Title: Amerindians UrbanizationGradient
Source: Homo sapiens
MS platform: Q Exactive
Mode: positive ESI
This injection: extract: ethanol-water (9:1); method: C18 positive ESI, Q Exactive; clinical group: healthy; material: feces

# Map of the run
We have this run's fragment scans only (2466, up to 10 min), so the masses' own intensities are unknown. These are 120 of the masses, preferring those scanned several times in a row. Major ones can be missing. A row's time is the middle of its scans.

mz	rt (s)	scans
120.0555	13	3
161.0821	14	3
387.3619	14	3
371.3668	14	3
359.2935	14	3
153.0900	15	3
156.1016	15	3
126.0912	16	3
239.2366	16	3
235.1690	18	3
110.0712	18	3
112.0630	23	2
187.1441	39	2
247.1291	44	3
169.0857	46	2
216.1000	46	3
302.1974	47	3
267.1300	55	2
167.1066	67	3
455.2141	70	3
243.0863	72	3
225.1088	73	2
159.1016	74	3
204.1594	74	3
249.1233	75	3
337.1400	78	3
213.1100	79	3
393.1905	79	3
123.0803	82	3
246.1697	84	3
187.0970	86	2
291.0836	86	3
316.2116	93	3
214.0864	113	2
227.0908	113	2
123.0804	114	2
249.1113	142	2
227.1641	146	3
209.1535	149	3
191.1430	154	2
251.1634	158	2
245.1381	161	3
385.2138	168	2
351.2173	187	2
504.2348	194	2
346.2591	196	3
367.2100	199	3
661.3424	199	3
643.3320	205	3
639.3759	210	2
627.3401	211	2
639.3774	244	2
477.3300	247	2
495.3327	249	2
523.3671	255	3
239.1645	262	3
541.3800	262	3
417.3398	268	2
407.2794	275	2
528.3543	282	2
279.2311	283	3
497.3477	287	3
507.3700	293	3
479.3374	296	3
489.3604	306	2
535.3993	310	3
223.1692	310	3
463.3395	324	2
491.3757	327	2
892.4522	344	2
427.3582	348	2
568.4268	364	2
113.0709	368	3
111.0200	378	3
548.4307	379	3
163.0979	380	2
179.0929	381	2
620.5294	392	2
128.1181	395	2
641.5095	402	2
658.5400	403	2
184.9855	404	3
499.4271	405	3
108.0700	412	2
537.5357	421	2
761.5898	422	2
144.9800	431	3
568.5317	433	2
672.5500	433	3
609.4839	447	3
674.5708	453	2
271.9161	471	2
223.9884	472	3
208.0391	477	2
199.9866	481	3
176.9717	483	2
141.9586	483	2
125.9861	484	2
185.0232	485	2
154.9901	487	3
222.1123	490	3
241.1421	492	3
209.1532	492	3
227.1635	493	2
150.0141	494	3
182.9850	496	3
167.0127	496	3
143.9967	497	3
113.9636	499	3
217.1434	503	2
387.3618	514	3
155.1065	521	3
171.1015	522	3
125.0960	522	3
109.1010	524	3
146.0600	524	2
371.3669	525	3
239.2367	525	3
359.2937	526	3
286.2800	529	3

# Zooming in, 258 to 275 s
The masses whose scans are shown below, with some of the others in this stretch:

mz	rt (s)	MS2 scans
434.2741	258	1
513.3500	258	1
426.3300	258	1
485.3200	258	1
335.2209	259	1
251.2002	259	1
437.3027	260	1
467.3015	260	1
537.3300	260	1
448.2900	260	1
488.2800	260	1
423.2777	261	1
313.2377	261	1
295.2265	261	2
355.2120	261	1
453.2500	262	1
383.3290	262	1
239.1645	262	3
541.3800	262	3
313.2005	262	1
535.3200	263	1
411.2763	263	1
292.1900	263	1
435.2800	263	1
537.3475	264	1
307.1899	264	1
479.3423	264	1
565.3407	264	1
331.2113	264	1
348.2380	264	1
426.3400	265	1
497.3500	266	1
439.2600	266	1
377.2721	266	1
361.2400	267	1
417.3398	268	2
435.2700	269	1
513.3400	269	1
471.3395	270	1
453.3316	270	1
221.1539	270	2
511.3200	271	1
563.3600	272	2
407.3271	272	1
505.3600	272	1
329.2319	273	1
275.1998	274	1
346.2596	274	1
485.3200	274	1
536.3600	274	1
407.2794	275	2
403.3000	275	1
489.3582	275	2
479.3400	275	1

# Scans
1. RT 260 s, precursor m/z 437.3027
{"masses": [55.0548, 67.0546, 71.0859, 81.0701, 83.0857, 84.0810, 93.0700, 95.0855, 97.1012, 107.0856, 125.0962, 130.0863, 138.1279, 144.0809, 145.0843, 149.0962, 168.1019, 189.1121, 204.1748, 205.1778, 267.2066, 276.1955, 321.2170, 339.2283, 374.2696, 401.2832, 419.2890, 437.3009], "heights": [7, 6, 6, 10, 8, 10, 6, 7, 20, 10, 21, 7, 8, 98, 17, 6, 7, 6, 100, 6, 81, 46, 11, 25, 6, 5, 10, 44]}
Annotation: Best ion formula, uncertain: C24H41N2O5+. Estimated probability 0.64.
Fragment ions:
55.0548 C4H7+
67.0546 C5H7+
71.0859 C5H11+
81.0701 C6H9+
83.0857 C6H11+
84.0810 C5H10N+
93.0700 C7H9+
95.0855 C7H11+
97.1012 C7H13+
107.0856 C8H11+
125.0962 C8H13O+
130.0863 C6H12NO2+
138.1279 C9H16N+
144.0809 C10H10N+
149.0962 C10H13O+
168.1019 C9H14NO2+
189.1121 C9H17O4+
204.1748 C14H22N+
267.2066 C15H27N2O2+ (loss of C9H14O3)
276.1955 C17H26NO2+ (loss of C7H15NO3)
321.2170 C18H29N2O3+ (loss of C6H12O2)
339.2283 C18H31N2O4+ (loss of C6H10O)
374.2696 C23H36NO3+ (loss of CH5NO2)
419.2890 C24H39N2O4+ (loss of H2O)
437.3009 precursor

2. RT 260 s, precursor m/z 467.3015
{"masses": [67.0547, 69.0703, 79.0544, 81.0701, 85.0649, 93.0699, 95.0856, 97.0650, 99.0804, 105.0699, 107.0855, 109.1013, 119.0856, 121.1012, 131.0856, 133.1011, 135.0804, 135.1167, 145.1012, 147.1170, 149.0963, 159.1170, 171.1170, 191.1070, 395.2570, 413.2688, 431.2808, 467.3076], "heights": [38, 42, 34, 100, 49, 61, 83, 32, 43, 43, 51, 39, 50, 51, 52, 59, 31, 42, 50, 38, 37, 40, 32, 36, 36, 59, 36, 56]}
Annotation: Losses from the precursor: 2 H2O to 431.2808, 3 H2O to 413.2688. Small ions: 171.1170 C13H15+, 159.1170 C12H15+, 147.1170 C11H15+, 145.1012 C11H13+, 131.0856 C10H11+, 119.0856 C9H11+, 109.1013 C8H13+, 107.0855 C8H11+, 105.0699 C8H9+, 95.0856 C7H11+, 93.0699 C7H9+, 81.0701 C6H9+, 79.0544 C6H7+, 69.0703 C5H9+, 67.0547 C5H7+. Candidate ion formulas, none certain: C26H43O7+ 0.33. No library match.

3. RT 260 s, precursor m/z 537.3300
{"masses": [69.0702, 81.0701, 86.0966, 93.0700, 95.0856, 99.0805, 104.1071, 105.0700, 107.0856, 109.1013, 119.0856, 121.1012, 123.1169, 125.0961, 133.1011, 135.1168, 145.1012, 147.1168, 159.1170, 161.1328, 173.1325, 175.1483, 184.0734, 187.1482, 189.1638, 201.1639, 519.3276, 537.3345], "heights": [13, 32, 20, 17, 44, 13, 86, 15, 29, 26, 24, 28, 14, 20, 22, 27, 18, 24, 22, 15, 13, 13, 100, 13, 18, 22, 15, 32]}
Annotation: Small ions: 173.1325 C13H17+, 161.1328 C12H17+, 159.1170 C12H15+, 147.1168 C11H15+, 145.1012 C11H13+, 123.1169 C9H15+, 119.0856 C9H11+, 109.1013 C8H13+, 107.0856 C8H11+, 105.0700 C8H9+, 104.1071 C5H14NO+, 95.0856 C7H11+, 93.0700 C7H9+, 86.0966 C5H12N+, 81.0701 C6H9+, 69.0702 C5H9+. Possible markers: 104.1071 (choline). No formula scored well. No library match.

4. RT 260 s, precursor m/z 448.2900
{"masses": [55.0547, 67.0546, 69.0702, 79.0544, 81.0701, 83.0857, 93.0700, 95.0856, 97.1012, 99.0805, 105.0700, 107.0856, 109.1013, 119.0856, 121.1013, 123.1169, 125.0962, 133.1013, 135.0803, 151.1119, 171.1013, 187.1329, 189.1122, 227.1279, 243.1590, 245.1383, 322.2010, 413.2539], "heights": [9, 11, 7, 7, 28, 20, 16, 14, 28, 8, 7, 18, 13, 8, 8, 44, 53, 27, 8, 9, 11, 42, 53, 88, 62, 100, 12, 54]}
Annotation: Best ion formula, uncertain: C22H42NO8+.
Fragment ions:
55.0547 C4H7+
67.0546 C5H7+
69.0702 C5H9+
79.0544 C6H7+
81.0701 C6H9+
83.0857 C6H11+
93.0700 C7H9+
95.0856 C7H11+
97.1012 C7H13+
99.0805 C6H11O+
105.0700 C8H9+
107.0856 C8H11+
109.1013 C8H13+
119.0856 C9H11+
123.1169 C9H15+
125.0962 C8H13O+
135.0803 C9H11O+
151.1119 C10H15O+
171.1013 C9H15O3+
187.1329 C10H19O3+
189.1122 C9H17O4+
227.1279 C12H19O4+
243.1590 C13H23O4+
245.1383 C12H21O5+
413.2539 C22H37O7+ (loss of H2O + NH3)

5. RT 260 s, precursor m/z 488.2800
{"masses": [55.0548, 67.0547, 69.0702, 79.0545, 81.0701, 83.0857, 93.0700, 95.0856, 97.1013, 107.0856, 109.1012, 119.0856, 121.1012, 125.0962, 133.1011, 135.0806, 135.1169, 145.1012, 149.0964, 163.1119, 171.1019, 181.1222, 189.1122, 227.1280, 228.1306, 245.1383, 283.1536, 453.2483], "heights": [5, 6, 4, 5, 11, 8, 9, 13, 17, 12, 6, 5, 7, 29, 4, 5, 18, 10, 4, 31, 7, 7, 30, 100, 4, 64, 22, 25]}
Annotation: Small ions: 145.1012 C11H13+, 119.0856 C9H11+, 109.1012 C8H13+, 107.0856 C8H11+, 97.1013 C7H13+, 95.0856 C7H11+, 93.0700 C7H9+, 83.0857 C6H11+, 81.0701 C6H9+, 67.0547 C5H7+. No formula scored well. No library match.

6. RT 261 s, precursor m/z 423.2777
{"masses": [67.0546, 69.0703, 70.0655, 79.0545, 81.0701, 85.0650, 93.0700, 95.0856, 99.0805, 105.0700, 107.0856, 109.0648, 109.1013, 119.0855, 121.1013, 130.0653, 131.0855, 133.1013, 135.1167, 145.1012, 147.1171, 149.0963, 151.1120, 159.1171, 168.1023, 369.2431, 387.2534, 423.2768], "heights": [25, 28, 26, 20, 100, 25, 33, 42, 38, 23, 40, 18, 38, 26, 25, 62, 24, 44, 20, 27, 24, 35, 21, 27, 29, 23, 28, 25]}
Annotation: Small ions: 159.1171 C12H15+, 147.1171 C11H15+, 145.1012 C11H13+, 131.0855 C10H11+, 130.0653 C9H8N+, 119.0855 C9H11+, 109.1013 C8H13+, 107.0856 C8H11+, 105.0700 C8H9+, 95.0856 C7H11+, 93.0700 C7H9+, 81.0701 C6H9+, 79.0545 C6H7+, 70.0655 C4H8N+, 69.0703 C5H9+, 67.0546 C5H7+. Possible markers: 130.0653 (indole methylene), 70.0655 (proline immonium). No formula scored well. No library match.

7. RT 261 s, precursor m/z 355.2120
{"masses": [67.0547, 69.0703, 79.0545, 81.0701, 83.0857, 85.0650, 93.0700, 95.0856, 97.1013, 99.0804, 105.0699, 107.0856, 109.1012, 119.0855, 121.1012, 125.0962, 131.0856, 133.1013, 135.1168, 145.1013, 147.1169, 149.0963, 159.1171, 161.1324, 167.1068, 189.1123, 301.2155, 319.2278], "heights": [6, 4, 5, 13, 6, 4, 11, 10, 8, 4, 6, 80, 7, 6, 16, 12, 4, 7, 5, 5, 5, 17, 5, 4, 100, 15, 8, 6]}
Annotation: Likely formula C19H30O6 ([M+H]+, ion C19H31O6+). Estimated probability 0.85.
Fragment ions:
67.0547 C5H7+
69.0703 C5H9+
79.0545 C6H7+
81.0701 C6H9+
83.0857 C6H11+
93.0700 C7H9+
95.0856 C7H11+
97.1013 C7H13+
99.0804 C6H11O+
105.0699 C8H9+
107.0856 C8H11+
109.1012 C8H13+
119.0855 C9H11+
125.0962 C8H13O+
131.0856 C10H11+
145.1013 C11H13+
147.1169 C11H15+
149.0963 C10H13O+
159.1171 C12H15+ (loss of C7H16O6)
161.1324 C12H17+ (loss of C7H14O6)
167.1068 C10H15O2+ (loss of C9H16O4)
189.1123 C9H17O4+ (loss of C10H14O2)

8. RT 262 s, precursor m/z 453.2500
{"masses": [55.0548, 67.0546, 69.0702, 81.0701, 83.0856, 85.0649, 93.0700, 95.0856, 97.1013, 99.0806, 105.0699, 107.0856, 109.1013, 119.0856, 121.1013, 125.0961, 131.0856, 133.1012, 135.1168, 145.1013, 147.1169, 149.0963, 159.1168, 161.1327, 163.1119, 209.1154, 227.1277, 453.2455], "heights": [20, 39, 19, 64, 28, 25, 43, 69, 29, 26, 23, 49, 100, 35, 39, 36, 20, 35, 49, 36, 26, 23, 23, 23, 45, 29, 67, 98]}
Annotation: Best ion formula, uncertain: C24H37O8+. Another ion of the same compound would help confirm this. Estimated probability 0.79.
Fragment ions:
55.0548 C4H7+
67.0546 C5H7+
69.0702 C5H9+
81.0701 C6H9+
83.0856 C6H11+
85.0649 C5H9O+
93.0700 C7H9+
95.0856 C7H11+
97.1013 C7H13+
99.0806 C6H11O+
105.0699 C8H9+
107.0856 C8H11+
109.1013 C8H13+
119.0856 C9H11+
125.0961 C8H13O+
131.0856 C10H11+
145.1013 C11H13+
147.1169 C11H15+
149.0963 C10H13O+
159.1168 C12H15+
161.1327 C12H17+
163.1119 C11H15O+
227.1277 C12H19O4+
453.2455 precursor

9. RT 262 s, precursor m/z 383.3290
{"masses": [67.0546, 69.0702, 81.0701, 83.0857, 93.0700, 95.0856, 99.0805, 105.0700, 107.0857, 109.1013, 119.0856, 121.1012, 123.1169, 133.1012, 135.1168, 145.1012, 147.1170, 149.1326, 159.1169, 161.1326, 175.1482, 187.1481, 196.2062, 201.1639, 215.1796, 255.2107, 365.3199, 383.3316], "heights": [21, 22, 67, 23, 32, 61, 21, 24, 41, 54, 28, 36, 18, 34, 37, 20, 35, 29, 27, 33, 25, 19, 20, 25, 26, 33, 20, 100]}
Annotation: The ion is C27H43O+. Estimated probability 0.99.
Fragment ions:
67.0546 C5H7+
69.0702 C5H9+
81.0701 C6H9+
83.0857 C6H11+
93.0700 C7H9+
95.0856 C7H11+
99.0805 C6H11O+
105.0700 C8H9+
107.0857 C8H11+
109.1013 C8H13+
119.0856 C9H11+
123.1169 C9H15+
145.1012 C11H13+
147.1170 C11H15+
149.1326 C11H17+
159.1169 C12H15+
161.1326 C12H17+
175.1482 C13H19+
187.1481 C14H19+ (loss of C13H24O)
201.1639 C15H21+ (loss of C12H22O)
215.1796 C16H23+ (loss of C11H20O)
255.2107 C19H27+ (loss of C8H16O)
365.3199 C27H41+ (loss of H2O)
383.3316 precursor

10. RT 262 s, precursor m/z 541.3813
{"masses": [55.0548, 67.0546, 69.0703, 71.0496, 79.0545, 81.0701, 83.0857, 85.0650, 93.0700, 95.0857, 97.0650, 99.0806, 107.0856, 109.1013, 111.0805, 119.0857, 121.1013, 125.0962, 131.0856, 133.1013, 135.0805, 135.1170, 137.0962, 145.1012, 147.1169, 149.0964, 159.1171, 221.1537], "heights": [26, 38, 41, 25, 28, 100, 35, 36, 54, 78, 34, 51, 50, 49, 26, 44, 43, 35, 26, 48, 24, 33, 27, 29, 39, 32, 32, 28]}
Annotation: Small ions: 159.1171 C12H15+, 147.1169 C11H15+, 145.1012 C11H13+, 131.0856 C10H11+, 119.0857 C9H11+, 109.1013 C8H13+, 107.0856 C8H11+, 95.0857 C7H11+, 93.0700 C7H9+, 83.0857 C6H11+, 81.0701 C6H9+, 79.0545 C6H7+, 71.0496 C4H7O+, 69.0703 C5H9+, 67.0546 C5H7+, 55.0548 C4H7+. No formula scored well. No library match.

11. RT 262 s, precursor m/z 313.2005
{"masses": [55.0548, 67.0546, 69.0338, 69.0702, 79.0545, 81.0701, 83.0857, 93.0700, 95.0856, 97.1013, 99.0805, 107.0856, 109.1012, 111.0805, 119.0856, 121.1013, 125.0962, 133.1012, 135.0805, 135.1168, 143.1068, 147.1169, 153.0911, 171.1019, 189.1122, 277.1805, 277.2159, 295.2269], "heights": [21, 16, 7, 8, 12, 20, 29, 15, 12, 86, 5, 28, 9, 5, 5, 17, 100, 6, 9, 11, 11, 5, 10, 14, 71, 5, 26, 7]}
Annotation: Best ion formula, uncertain: C17H29O5+. Estimated probability 0.88.
Fragment ions:
55.0548 C4H7+
67.0546 C5H7+
69.0338 C4H5O+
69.0702 C5H9+
79.0545 C6H7+
81.0701 C6H9+
83.0857 C6H11+
93.0700 C7H9+
95.0856 C7H11+
97.1013 C7H13+
99.0805 C6H11O+
107.0856 C8H11+
109.1012 C8H13+
111.0805 C7H11O+
119.0856 C9H11+ (loss of C8H18O5)
125.0962 C8H13O+ (loss of C9H16O4)
135.0805 C9H11O+ (loss of C8H18O4)
143.1068 C8H15O2+ (loss of C9H14O3)
147.1169 C11H15+ (loss of C6H14O5)
153.0911 C9H13O2+ (loss of C8H16O3)
171.1019 C9H15O3+ (loss of C8H14O2)
189.1122 C9H17O4+ (loss of C8H12O)
277.1805 C17H25O3+ (loss of 2 H2O)

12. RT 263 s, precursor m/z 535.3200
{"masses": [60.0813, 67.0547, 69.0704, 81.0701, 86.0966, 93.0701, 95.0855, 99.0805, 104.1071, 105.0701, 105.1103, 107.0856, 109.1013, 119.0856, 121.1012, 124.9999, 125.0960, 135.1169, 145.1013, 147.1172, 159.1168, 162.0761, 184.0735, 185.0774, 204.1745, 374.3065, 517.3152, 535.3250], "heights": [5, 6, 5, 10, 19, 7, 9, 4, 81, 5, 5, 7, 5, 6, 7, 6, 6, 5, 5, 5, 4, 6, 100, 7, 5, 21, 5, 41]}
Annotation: A weak lead: PC 18:2, C26H48NO8P, [M+H]+. What was isolated is the M+1 isotope of that ion. Estimated probability 0.62.

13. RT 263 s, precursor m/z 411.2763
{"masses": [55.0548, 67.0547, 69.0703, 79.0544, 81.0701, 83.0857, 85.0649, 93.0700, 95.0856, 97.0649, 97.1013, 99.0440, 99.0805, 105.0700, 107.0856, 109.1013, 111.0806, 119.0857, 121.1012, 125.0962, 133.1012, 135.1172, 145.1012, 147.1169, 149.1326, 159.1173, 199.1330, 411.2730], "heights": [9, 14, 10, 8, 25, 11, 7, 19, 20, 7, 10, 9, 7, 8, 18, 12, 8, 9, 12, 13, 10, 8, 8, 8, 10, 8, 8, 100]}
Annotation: Best ion formula, uncertain: C23H39O6+. This scan alone may not settle the call. Estimated probability 0.82.
Fragment ions:
55.0548 C4H7+
67.0547 C5H7+
69.0703 C5H9+
79.0544 C6H7+
81.0701 C6H9+
83.0857 C6H11+
85.0649 C5H9O+
93.0700 C7H9+
95.0856 C7H11+
97.0649 C6H9O+
97.1013 C7H13+
99.0440 C5H7O2+
99.0805 C6H11O+
105.0700 C8H9+
107.0856 C8H11+
109.1013 C8H13+
111.0806 C7H11O+
119.0857 C9H11+
125.0962 C8H13O+
145.1012 C11H13+
147.1169 C11H15+
149.1326 C11H17+
159.1173 C12H15+
199.1330 C11H19O3+
411.2730 precursor

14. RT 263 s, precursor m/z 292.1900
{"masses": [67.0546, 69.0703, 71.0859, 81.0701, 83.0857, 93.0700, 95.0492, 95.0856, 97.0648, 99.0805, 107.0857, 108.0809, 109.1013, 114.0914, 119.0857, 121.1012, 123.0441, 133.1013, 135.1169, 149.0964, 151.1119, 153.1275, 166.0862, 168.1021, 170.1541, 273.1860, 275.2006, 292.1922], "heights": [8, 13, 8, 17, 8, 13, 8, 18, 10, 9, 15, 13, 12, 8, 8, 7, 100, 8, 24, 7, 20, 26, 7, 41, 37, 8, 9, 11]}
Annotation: [M+H]+ of C17H25NO3; a weak lead is N-[(3,4-dihydroxyphenyl)methyl]-8-methylnon-6-enamide, CC(C)C=CCCCCC(=O)NCc1ccc(O)c(O)c1 or something close to it. Estimated probability 0.51.
Ranked candidates for C17H25NO3 [M+H]+:
N-[(3,4-dihydroxyphenyl)methyl]-8-methylnon-6-enamide, CC(C)C=CCCCCC(=O)NCc1ccc(O)c(O)c1: 0.35
something else: 0.65
Fragment ions:
67.0546 C5H7+
69.0703 C5H9+
71.0859 C5H11+
81.0701 C6H9+
83.0857 C6H11+
93.0700 C7H9+ (loss of C10H17NO3)
95.0492 C6H7O+ (loss of C11H19NO2)
95.0856 C7H11+ (loss of C10H15NO3)
97.0648 C6H9O+ (loss of C11H17NO2)
99.0805 C6H11O+ (loss of C11H15NO2)
107.0857 C8H11+ (loss of C9H15NO3)
108.0809 C7H10N+ (loss of C10H16O3)
109.1013 C8H13+ (loss of C9H13NO3)
114.0914 C6H12NO+ (loss of C11H14O2)
119.0857 C9H11+ (loss of C8H15NO3)
123.0441 C7H7O2+ (loss of C10H19NO)
149.0964 C10H13O+ (loss of C7H13NO2)
151.1119 C10H15O+ (loss of C7H11NO2)
153.1275 C10H17O+ (loss of C7H9NO2)
166.0862 C9H12NO2+ (loss of C8H14O)
168.1021 C9H14NO2+ (loss of C8H12O)
170.1541 C10H20NO+ (loss of C7H6O2)
292.1922 precursor

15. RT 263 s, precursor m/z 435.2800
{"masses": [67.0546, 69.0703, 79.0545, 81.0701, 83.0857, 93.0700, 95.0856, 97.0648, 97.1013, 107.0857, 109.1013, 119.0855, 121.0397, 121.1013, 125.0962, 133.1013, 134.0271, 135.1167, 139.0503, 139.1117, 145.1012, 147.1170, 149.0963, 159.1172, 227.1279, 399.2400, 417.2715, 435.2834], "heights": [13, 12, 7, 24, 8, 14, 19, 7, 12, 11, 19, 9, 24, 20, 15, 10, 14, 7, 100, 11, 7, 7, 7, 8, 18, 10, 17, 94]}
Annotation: Losses from the precursor: H2O to 417.2715. Small ions: 159.1172 C12H15+, 147.1170 C11H15+, 145.1012 C11H13+, 139.0503 C6H7N2O2+, 119.0855 C9H11+, 109.1013 C8H13+, 107.0857 C8H11+, 97.1013 C7H13+, 95.0856 C7H11+, 93.0700 C7H9+, 83.0857 C6H11+, 81.0701 C6H9+, 79.0545 C6H7+, 69.0703 C5H9+, 67.0546 C5H7+. No formula scored well. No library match.

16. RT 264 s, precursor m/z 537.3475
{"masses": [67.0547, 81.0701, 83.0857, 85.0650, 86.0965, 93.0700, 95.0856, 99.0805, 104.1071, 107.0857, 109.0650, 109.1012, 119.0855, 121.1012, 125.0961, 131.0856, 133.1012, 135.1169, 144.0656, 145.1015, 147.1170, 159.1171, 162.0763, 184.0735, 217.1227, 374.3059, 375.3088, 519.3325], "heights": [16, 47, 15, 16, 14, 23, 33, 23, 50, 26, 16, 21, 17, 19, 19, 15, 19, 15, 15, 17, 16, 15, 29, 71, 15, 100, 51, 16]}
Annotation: Small ions: 159.1171 C12H15+, 147.1170 C11H15+, 145.1015 C11H13+, 144.0656 C6H10NO3+, 131.0856 C10H11+, 119.0855 C9H11+, 109.1012 C8H13+, 107.0857 C8H11+, 104.1071 C5H14NO+, 95.0856 C7H11+, 93.0700 C7H9+, 86.0965 C5H12N+, 83.0857 C6H11+, 81.0701 C6H9+, 67.0547 C5H7+. Possible markers: 104.1071 (choline). No formula scored well. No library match.

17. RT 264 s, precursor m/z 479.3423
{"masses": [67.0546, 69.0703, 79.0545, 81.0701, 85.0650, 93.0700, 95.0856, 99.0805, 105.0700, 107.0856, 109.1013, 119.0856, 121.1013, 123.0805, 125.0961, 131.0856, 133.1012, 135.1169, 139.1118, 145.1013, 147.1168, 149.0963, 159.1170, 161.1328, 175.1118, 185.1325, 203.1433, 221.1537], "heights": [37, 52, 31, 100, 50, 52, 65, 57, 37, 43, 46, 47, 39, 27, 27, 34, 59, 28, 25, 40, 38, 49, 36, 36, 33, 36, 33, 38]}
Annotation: Small ions: 161.1328 C12H17+, 159.1170 C12H15+, 147.1168 C11H15+, 145.1013 C11H13+, 131.0856 C10H11+, 119.0856 C9H11+, 109.1013 C8H13+, 107.0856 C8H11+, 105.0700 C8H9+, 95.0856 C7H11+, 93.0700 C7H9+, 81.0701 C6H9+, 79.0545 C6H7+, 69.0703 C5H9+, 67.0546 C5H7+. No formula scored well. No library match.

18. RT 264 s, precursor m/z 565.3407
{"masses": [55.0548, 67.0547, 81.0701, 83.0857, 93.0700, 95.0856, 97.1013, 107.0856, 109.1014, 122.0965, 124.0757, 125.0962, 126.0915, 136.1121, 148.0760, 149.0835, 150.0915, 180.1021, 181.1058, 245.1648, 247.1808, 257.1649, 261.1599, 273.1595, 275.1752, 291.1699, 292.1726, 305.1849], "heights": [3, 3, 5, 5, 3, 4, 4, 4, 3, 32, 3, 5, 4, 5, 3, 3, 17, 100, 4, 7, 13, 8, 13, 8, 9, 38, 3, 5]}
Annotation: Best ion formula, uncertain: C32H45N4O5+. Estimated probability 0.74.
Fragment ions:
81.0701 C6H9+
83.0857 C6H11+
122.0965 C8H12N+
125.0962 C8H13O+
126.0915 C7H12NO+
136.1121 C9H14N+
150.0915 C9H12NO+
180.1021 C10H14NO2+
245.1648 C15H21N2O+
247.1808 C15H23N2O+
257.1649 C16H21N2O+
261.1599 C15H21N2O2+
273.1595 C16H21N2O2+
275.1752 C16H23N2O2+
291.1699 C16H23N2O3+
305.1849 C17H25N2O3+

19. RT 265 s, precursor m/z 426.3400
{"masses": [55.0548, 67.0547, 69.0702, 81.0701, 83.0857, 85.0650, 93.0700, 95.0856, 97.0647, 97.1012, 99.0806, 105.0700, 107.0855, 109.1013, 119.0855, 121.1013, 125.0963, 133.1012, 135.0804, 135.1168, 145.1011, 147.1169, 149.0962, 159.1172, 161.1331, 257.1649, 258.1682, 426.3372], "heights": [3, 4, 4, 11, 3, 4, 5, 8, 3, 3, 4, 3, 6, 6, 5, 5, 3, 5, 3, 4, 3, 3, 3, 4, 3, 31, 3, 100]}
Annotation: Small ions: 161.1331 C12H17+, 159.1172 C12H15+, 147.1169 C11H15+, 145.1011 C11H13+, 119.0855 C9H11+, 109.1013 C8H13+, 107.0855 C8H11+, 105.0700 C8H9+, 97.1012 C7H13+, 95.0856 C7H11+, 93.0700 C7H9+, 83.0857 C6H11+, 81.0701 C6H9+, 69.0702 C5H9+, 67.0547 C5H7+, 55.0548 C4H7+. No formula scored well. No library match.

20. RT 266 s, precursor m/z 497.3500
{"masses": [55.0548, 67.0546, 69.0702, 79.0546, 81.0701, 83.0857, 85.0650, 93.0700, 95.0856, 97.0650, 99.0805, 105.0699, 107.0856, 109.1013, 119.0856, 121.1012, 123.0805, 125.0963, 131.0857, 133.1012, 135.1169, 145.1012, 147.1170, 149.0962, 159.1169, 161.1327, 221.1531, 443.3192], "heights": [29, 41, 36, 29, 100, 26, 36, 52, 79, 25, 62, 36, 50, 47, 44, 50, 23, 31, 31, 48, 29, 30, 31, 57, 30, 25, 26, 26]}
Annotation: Best ion formula, uncertain: C28H49O7+. Another ion of the same compound would help confirm this. Estimated probability 0.72.
Fragment ions:
55.0548 C4H7+
67.0546 C5H7+
69.0702 C5H9+
79.0546 C6H7+
81.0701 C6H9+
83.0857 C6H11+
85.0650 C5H9O+
93.0700 C7H9+
95.0856 C7H11+
97.0650 C6H9O+
99.0805 C6H11O+
105.0699 C8H9+
107.0856 C8H11+
109.1013 C8H13+
119.0856 C9H11+
123.0805 C8H11O+
125.0963 C8H13O+
131.0857 C10H11+
145.1012 C11H13+
147.1170 C11H15+
149.0962 C10H13O+
159.1169 C12H15+
161.1327 C12H17+
221.1531 C14H21O2+

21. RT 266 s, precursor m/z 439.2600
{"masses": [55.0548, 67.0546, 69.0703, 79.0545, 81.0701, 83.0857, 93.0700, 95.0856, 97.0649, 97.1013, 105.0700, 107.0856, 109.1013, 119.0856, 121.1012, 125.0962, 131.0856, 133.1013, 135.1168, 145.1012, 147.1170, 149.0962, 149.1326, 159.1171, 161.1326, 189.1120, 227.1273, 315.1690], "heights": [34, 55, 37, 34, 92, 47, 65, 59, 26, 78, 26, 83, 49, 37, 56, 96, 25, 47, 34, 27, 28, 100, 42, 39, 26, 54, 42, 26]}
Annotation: C26H40KO3+ fits the precursor's mass; [M+K]+ of C26H40O3. Structure not assigned.
Fragment ions:
55.0548 C4H7+
67.0546 C5H7+
69.0703 C5H9+
79.0545 C6H7+
81.0701 C6H9+
83.0857 C6H11+
93.0700 C7H9+
95.0856 C7H11+
97.0649 C6H9O+
97.1013 C7H13+
105.0700 C8H9+
107.0856 C8H11+
109.1013 C8H13+
119.0856 C9H11+
125.0962 C8H13O+
131.0856 C10H11+
145.1012 C11H13+
147.1170 C11H15+
149.0962 C10H13O+
149.1326 C11H17+
159.1171 C12H15+
161.1326 C12H17+

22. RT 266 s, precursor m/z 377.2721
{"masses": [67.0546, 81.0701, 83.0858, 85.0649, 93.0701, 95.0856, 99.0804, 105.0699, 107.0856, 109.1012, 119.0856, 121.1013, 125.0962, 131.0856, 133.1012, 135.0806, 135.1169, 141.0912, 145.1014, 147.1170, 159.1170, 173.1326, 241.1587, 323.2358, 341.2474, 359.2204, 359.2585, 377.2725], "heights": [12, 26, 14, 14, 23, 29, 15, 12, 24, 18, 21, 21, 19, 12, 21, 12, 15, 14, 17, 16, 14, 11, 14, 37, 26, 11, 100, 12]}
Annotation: Small ions: 173.1326 C13H17+, 159.1170 C12H15+, 147.1170 C11H15+, 145.1014 C11H13+, 131.0856 C10H11+, 119.0856 C9H11+, 109.1012 C8H13+, 107.0856 C8H11+, 105.0699 C8H9+, 95.0856 C7H11+, 93.0701 C7H9+, 83.0858 C6H11+, 81.0701 C6H9+, 67.0546 C5H7+. No formula scored well. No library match.

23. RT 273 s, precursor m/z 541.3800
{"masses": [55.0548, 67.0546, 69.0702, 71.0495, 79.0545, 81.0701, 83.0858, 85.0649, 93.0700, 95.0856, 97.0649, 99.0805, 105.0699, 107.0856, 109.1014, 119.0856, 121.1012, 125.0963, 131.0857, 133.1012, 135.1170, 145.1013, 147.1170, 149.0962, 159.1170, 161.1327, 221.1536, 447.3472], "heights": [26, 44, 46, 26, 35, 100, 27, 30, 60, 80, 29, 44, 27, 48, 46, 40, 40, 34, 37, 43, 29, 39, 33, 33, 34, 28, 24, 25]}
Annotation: Small ions: 161.1327 C12H17+, 159.1170 C12H15+, 147.1170 C11H15+, 145.1013 C11H13+, 131.0857 C10H11+, 119.0856 C9H11+, 109.1014 C8H13+, 107.0856 C8H11+, 105.0699 C8H9+, 95.0856 C7H11+, 93.0700 C7H9+, 83.0858 C6H11+, 81.0701 C6H9+, 79.0545 C6H7+, 71.0495 C4H7O+, 69.0702 C5H9+, 67.0546 C5H7+, 55.0548 C4H7+. Candidate ion formulas, none certain: C34H54O3P+ 0.08. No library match.

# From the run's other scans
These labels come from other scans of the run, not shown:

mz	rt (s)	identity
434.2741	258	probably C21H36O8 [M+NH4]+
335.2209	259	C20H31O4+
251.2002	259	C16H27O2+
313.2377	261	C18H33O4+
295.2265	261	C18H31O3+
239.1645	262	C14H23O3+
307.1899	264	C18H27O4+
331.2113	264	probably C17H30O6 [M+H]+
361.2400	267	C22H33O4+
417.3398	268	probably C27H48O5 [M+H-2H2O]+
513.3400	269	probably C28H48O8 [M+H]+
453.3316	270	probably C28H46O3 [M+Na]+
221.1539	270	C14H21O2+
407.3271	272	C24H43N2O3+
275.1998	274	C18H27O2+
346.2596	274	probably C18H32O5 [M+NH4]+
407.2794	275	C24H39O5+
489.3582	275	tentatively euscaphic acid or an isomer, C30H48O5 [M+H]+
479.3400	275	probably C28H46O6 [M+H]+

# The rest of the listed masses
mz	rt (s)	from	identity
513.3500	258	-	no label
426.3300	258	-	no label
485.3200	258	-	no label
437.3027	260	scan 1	tentatively C24H41N2O5+
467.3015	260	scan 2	no label
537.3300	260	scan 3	no label
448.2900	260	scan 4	tentatively C22H42NO8+
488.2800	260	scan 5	no label
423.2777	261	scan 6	no label
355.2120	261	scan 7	probably C19H30O6 [M+H]+
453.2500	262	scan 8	tentatively C24H37O8+
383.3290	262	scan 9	C27H43O+
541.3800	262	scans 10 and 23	no label
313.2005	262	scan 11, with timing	probably [M+H-H2O]+ of the molecule that gives 331.2113 (C17H30O6)
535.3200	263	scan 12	perhaps an isotope peak of C26H49NO8P+
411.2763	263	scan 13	tentatively C23H39O6+
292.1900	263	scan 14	tentatively N-[(3,4-dihydroxyphenyl)methyl]-8-methylnon-6-enamide or an isomer, C17H25NO3 [M+H]+
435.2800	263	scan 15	no label
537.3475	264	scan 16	no label
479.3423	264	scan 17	no label
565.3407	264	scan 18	tentatively C32H45N4O5+
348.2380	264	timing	probably [M+NH4]+ of the molecule that gives 331.2113 (C17H30O6)
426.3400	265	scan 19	no label
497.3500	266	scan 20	tentatively C28H49O7+
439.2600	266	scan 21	probably C26H40O3 [M+K]+
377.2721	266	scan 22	no label
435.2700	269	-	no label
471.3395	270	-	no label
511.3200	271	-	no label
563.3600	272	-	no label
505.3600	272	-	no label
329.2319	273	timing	probably [M+H]+ of the molecule that gives 346.2596 (C18H32O5)
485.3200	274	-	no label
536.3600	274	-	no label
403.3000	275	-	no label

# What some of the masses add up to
- At 264 s, 3 masses probably come from one molecule, C17H30O6: 331.2113 [M+H]+, 348.2380 [M+NH4]+ and 313.2005 [M+H-H2O]+.
- At 274 s, 2 masses probably come from one molecule, C18H32O5: 346.2596 [M+NH4]+ and 329.2319 [M+H]+.